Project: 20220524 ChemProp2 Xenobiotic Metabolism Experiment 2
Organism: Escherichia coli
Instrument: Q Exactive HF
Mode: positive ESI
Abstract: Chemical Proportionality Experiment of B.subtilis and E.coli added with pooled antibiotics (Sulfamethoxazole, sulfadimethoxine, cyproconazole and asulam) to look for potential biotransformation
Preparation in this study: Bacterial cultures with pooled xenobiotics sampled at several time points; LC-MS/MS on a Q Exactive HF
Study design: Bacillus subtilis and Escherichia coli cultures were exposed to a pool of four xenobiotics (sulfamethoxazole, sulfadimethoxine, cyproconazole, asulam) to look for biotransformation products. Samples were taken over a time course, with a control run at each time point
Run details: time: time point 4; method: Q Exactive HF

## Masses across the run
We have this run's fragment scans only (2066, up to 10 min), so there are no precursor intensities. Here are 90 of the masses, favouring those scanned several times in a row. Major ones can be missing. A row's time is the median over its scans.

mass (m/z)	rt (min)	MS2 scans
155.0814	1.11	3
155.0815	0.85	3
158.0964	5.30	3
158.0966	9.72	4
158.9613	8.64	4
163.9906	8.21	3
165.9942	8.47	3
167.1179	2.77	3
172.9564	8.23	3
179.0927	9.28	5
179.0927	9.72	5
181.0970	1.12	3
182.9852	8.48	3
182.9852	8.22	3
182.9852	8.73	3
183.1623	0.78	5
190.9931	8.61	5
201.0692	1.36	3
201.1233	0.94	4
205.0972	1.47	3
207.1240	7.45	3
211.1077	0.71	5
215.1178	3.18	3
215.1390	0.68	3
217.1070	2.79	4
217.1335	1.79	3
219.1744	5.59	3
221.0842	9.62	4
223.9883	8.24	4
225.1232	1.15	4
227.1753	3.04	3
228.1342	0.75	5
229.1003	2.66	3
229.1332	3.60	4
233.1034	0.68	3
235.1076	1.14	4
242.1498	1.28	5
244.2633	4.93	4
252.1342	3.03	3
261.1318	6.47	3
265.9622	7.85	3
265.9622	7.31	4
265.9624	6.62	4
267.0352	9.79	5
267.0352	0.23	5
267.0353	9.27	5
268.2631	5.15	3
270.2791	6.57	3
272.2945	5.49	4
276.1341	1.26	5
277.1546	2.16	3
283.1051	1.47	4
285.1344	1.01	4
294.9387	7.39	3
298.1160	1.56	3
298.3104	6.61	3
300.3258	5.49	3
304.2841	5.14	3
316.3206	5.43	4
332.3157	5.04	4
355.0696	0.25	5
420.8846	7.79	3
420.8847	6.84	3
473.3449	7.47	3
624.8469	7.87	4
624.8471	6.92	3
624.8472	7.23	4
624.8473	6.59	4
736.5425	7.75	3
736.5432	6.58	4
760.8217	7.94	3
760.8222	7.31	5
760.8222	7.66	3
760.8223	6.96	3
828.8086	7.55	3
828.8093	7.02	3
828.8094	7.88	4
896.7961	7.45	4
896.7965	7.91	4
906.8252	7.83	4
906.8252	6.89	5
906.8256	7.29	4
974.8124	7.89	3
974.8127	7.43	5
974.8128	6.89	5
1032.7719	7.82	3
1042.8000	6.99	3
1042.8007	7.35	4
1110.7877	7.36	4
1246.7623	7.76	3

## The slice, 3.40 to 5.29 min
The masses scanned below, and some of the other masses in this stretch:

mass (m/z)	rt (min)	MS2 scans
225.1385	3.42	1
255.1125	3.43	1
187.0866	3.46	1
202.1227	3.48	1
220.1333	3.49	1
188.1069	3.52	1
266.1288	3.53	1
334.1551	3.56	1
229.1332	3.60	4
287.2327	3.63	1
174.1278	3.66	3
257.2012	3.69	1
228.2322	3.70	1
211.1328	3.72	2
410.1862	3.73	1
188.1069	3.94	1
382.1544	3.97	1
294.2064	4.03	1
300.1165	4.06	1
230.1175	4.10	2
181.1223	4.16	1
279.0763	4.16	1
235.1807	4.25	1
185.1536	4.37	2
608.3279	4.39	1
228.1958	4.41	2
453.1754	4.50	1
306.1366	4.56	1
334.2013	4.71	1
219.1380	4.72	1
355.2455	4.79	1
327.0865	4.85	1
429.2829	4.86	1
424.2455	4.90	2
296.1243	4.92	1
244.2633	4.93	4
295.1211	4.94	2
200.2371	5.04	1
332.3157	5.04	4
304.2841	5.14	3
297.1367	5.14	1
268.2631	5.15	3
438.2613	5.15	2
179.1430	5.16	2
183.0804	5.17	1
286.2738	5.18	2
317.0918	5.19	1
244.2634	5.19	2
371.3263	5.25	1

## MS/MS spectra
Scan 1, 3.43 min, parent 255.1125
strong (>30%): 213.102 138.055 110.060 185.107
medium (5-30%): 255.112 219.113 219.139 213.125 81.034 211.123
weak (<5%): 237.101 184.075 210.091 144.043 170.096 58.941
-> Composition C15H15N2O2+; not identified further.
Structure candidates for C15H14N2O2 [M+H]+, most likely first:
- 3-[2-(1H-indol-3-yl)-2-oxoethylidene]piperidin-2-one, O=C1NCCCC1=CC(=O)c1c[nH]c2ccccc12 (0.25)
- not listed (0.75)
Peak formulas, by exact mass:
- 255.112 C15H15N2O2+ precursor
- 213.102 C13H13N2O+ (C2H2O lost)
- 211.123 C14H15N2+ (CO2 lost)
- 185.107 C12H13N2+ (C3H2O2 lost)
- 138.055 C7H8NO2+ (C8H7N lost)
- 110.060 C6H8NO+ (C9H7NO lost)
- 81.034 C5H5O+ (C10H10N2O lost)

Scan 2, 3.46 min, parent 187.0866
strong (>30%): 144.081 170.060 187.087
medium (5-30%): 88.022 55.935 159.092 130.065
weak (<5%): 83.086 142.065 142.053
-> Ion C11H11N2O+, likely [M+H]+ of C11H10N2O; structure open.
Peak formulas, by exact mass:
- 187.087 C11H11N2O+ precursor
- 170.060 C11H8NO+ (NH3 lost)
- 159.092 C10H11N2+ (CO lost)
- 144.081 C10H10N+ (HNCO lost)
- 142.065 C10H8N+ (CH3NO lost)
- 130.065 C9H8N+ (C2H3NO lost)

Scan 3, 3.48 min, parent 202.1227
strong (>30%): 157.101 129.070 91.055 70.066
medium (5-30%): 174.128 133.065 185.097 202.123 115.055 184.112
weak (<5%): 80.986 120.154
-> Composition C13H16NO+; not identified further.
Peak formulas, by exact mass:
- 202.123 C13H16NO+ precursor
- 185.097 C13H13O+ (NH3 lost)
- 184.112 C13H14N+ (H2O lost)
- 174.128 C12H16N+ (CO lost)
- 157.101 C12H13+ (CH3NO lost)
- 133.065 C9H9O+ (C4H7N lost)
- 129.070 C10H9+ (C3H7NO lost)
- 115.055 C9H7+ (C4H9NO lost)
- 91.055 C7H7+ (C6H9NO lost)
- 70.066 C4H8N+ (C9H8O lost)

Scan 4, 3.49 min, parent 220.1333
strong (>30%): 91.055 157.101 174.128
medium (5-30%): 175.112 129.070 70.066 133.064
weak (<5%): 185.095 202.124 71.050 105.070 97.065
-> Ion C13H18NO2+, likely [M+H]+ of C13H17NO2; structure open.
Peak formulas, by exact mass:
- 185.095 C13H13O+ (H2O + NH3 lost)
- 175.112 C12H15O+ (CH3NO lost)
- 174.128 C12H16N+ (CH2O2 lost)
- 157.101 C12H13+ (CH5NO2 lost)
- 133.064 C9H9O+ (C4H9NO lost)
- 129.070 C10H9+ (C3H9NO2 lost)
- 91.055 C7H7+ (C6H11NO2 lost)
- 71.050 C4H7O+ (C9H11NO lost)
- 70.066 C4H8N+ (C9H10O2 lost)

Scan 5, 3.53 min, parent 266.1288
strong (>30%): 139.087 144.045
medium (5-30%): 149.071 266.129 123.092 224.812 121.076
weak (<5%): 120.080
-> Ion C16H16N3O+, likely [M+H]+ of C16H15N3O; structure open.
Peak formulas, by exact mass:
- 266.129 C16H16N3O+ precursor
- 149.071 C8H9N2O+ (C8H7N lost)
- 144.045 C9H6NO+ (C7H10N2 lost)
- 139.087 C7H11N2O+ (C9H5N lost)
- 123.092 C7H11N2+ (C9H5NO lost)
- 121.076 C7H9N2+ (C9H7NO lost)

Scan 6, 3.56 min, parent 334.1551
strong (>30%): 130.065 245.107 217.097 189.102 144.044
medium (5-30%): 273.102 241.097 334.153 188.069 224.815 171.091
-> Ion C20H20N3O2+, likely [M+H]+ of C20H19N3O2; structure open. Class: Indoles and derivatives.
Peak formulas, by exact mass:
- 334.153 C20H20N3O2+ precursor
- 273.102 C18H13N2O+ (C2H7NO lost)
- 245.107 C17H13N2+ (C3H7NO2 lost)
- 241.097 C14H13N2O2+ (C6H7N lost)
- 217.097 C12H13N2O2+ (C8H7N lost)
- 189.102 C11H13N2O+ (C9H7NO lost)
- 144.044 C9H6NO+ (C11H14N2O lost)
- 130.065 C9H8N+

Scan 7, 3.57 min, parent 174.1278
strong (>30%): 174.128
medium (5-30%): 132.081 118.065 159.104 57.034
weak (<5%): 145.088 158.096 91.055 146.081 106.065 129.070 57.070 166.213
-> C12H15N, [M+H]+: 2,2,4-Trimethyl-1,2-dihydroquinoline or an isomer (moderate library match). CC1=CC(C)(C)Nc2ccccc21. Class: Organoheterocyclic compounds > Quinolines and derivatives.
Peak formulas, by exact mass:
- 174.128 C12H16N+ precursor
- 159.104 C11H13N+•
- 158.096 C11H12N+ (CH4 lost)
- 145.088 C10H11N+•
- 132.081 C9H10N+ (C3H6 lost)
- 118.065 C8H8N+ (C4H8 lost)

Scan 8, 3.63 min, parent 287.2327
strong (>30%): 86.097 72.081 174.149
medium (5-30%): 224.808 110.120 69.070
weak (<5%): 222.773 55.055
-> Ion C15H31N2O3+, likely [M+H]+ of C15H30N2O3; structure open. Class: Carboxylic acids and derivatives.
Peak formulas, by exact mass:
- 174.149 C9H20NO2+ (C6H11NO lost)
- 86.097 C5H12N+
- 72.081 C4H10N+
- 69.070 C5H9+

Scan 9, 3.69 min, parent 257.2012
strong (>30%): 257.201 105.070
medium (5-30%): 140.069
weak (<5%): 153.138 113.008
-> Composition C17H25N2+; not identified further.
Peak formulas, by exact mass:
- 257.201 C17H25N2+ precursor
- 153.138 C9H17N2+ (C8H8 lost)
- 105.070 C8H9+ (C9H16N2 lost)

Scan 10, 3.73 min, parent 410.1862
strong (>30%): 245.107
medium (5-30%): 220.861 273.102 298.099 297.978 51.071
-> Ion formula probably C26H24N3O2+.
Peak formulas, by exact mass:
- 298.099 C19H12N3O+ (C7H12O lost)
- 273.102 C18H13N2O+ (C8H11NO lost)
- 245.107 C17H13N2+ (C9H11NO2 lost)

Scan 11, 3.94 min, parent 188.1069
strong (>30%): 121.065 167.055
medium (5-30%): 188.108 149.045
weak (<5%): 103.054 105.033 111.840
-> Composition C12H14NO+; not identified further.
Peak formulas, by exact mass:
- 188.108 C12H14NO+ precursor
- 121.065 C8H9O+ (C4H5N lost)

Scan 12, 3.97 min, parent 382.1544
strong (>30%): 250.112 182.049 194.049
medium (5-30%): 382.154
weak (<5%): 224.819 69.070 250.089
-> Likely CSc1nc(NCC=C(C)C)c2ncn(C3OC(CO)C(O)C3O)c2n1 (C16H23N5O4S, [M+H]+). Class: Purine nucleosides.
Structure candidates for C16H23N5O4S [M+H]+, most likely first:
- CSc1nc(NCC=C(C)C)c2ncn(C3OC(CO)C(O)C3O)c2n1 (0.77)
- not listed (0.23)
Peak formulas, by exact mass:
- 382.154 C16H24N5O4S+ precursor
- 250.112 C11H16N5S+ (C5H8O4 lost)
- 194.049 C7H8N5S+ (C9H16O4 lost)
- 182.049 C6H8N5S+

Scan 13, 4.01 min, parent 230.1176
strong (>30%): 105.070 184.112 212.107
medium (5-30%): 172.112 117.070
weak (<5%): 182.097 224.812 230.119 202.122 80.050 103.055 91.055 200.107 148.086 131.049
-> Ion C14H16NO2+, likely [M+H]+ of C14H15NO2; structure open.
Peak formulas, by exact mass:
- 230.119 C14H16NO2+ precursor
- 212.107 C14H14NO+ (H2O lost)
- 184.112 C13H14N+ (CH2O2 lost)
- 182.097 C13H12N+ (CH4O2 lost)
- 172.112 C12H14N+ (C2H2O2 lost)
- 117.070 C9H9+ (C5H7NO2 lost)
- 105.070 C8H9+ (C6H7NO2 lost)

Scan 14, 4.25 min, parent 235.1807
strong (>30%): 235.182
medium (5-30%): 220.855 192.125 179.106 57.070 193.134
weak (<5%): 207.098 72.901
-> Mass differences fit C3H6 to 193.134. Fragments with one fitting formula: 57.070 C4H9+.

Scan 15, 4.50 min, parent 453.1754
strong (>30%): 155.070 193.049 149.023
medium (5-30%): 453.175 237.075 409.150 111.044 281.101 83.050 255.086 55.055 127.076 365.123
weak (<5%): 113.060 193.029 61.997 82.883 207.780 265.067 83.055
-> [M+H]+ of C22H28O10; a weak lead is O=C1CCCCC(=O)OCCOCCOC(=O)c2cccc(c2)C(=O)OCCOCCO1 or something close to it.
Peak formulas, by exact mass:
- 453.175 C22H29O10+ precursor
- 409.150 C20H25O9+ (C2H4O lost)
- 365.123 C18H21O8+ (C4H8O2 lost)
- 255.086 C12H15O6+ (C10H14O4 lost)
- 237.075 C12H13O5+
- 193.049 C10H9O4+
- 155.070 C8H11O3+
- 149.023 C8H5O3+
- 127.076 C7H11O2+
- 111.044 C6H7O2+
- 83.050 C5H7O+
- 55.055 C4H7+

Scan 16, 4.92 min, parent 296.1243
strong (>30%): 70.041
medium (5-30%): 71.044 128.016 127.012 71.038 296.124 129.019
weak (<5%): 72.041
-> Tentative formulas, best first: C13H18N3O5+ 0.08.

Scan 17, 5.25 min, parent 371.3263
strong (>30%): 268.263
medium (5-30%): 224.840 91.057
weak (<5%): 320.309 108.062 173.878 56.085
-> Ion formula probably C21H43N2O3+.
Peak formulas, by exact mass:
- 268.263 C17H34NO+ (C4H9NO2 lost)

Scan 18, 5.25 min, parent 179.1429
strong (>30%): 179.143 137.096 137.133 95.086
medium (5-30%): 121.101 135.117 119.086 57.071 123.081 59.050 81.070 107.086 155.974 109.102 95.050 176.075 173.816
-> Ion C12H19O+, likely [M+H]+ of C12H18O; structure open.
Peak formulas, by exact mass:
- 179.143 C12H19O+ precursor
- 137.133 C10H17+ (C2H2O lost)
- 137.096 C9H13O+ (C3H6 lost)
- 135.117 C10H15+ (C2H4O lost)
- 123.081 C8H11O+ (C4H8 lost)
- 121.101 C9H13+ (C3H6O lost)
- 119.086 C9H11+ (C3H8O lost)
- 109.102 C8H13+ (C4H6O lost)
- 107.086 C8H11+ (C4H8O lost)
- 95.086 C7H11+ (C5H8O lost)
- 95.050 C6H7O+ (C6H12 lost)
- 81.070 C6H9+ (C6H10O lost)
- 59.050 C3H7O+ (C9H12 lost)
- 57.071 C4H9+ (C8H10O lost)

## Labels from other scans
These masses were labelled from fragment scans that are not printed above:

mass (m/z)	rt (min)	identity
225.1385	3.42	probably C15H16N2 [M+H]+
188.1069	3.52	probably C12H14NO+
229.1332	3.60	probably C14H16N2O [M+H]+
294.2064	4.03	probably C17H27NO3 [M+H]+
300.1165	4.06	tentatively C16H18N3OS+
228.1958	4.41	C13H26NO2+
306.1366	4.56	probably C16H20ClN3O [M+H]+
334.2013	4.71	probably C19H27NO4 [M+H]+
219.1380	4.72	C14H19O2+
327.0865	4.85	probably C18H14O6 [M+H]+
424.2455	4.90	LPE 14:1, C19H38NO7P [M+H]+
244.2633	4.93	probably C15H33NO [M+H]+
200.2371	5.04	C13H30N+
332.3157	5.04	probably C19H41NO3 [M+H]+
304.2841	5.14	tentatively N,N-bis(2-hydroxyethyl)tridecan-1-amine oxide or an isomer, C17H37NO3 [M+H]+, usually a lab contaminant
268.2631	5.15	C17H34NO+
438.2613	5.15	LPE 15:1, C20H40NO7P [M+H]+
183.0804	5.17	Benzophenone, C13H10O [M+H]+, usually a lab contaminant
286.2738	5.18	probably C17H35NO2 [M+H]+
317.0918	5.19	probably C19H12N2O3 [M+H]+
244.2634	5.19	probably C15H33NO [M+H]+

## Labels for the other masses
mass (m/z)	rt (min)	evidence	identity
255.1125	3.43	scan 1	C15H15N2O2+
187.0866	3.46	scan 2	probably C11H10N2O [M+H]+
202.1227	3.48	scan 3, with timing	probably [M+H-H2O]+ of the molecule that gives 220.1333 (C13H17NO2)
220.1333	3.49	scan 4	probably C13H17NO2 [M+H]+
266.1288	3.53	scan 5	probably C16H15N3O [M+H]+
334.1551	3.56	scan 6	probably C20H19N3O2 [M+H]+
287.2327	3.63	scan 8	probably C15H30N2O3 [M+H]+
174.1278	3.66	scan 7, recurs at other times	tentatively 2,2,4-Trimethyl-1,2-dihydroquinoline or an isomer, C12H15N [M+H]+, usually a lab contaminant (perhaps background, or a peak's tail)
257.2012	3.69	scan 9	C17H25N2+
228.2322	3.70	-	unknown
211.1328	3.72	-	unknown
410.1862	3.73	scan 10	tentatively C26H24N3O2+
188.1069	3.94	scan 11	C12H14NO+
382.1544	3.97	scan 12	likely CSc1nc(NCC=C(C)C)c2ncn(C3OC(CO)C(O)C3O)c2n1, C16H23N5O4S [M+H]+
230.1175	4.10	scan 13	probably C14H15NO2 [M+H]+
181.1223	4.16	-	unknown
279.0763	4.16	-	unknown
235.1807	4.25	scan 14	unknown
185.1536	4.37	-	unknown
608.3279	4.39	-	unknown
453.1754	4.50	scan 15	tentatively O=C1CCCCC(=O)OCCOCCOC(=O)c2cccc(c2)C(=O)OCCOCCO1 or an isomer, C22H28O10 [M+H]+, usually a lab contaminant
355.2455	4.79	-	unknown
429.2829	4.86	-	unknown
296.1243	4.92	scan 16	unknown
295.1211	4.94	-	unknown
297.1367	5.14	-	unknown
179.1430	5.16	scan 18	probably C12H18O [M+H]+
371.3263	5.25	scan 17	tentatively C21H43N2O3+

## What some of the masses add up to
- At 3.49 min, 2 masses probably come from one molecule, C13H17NO2: 220.1333 [M+H]+ and 202.1227 [M+H-H2O]+.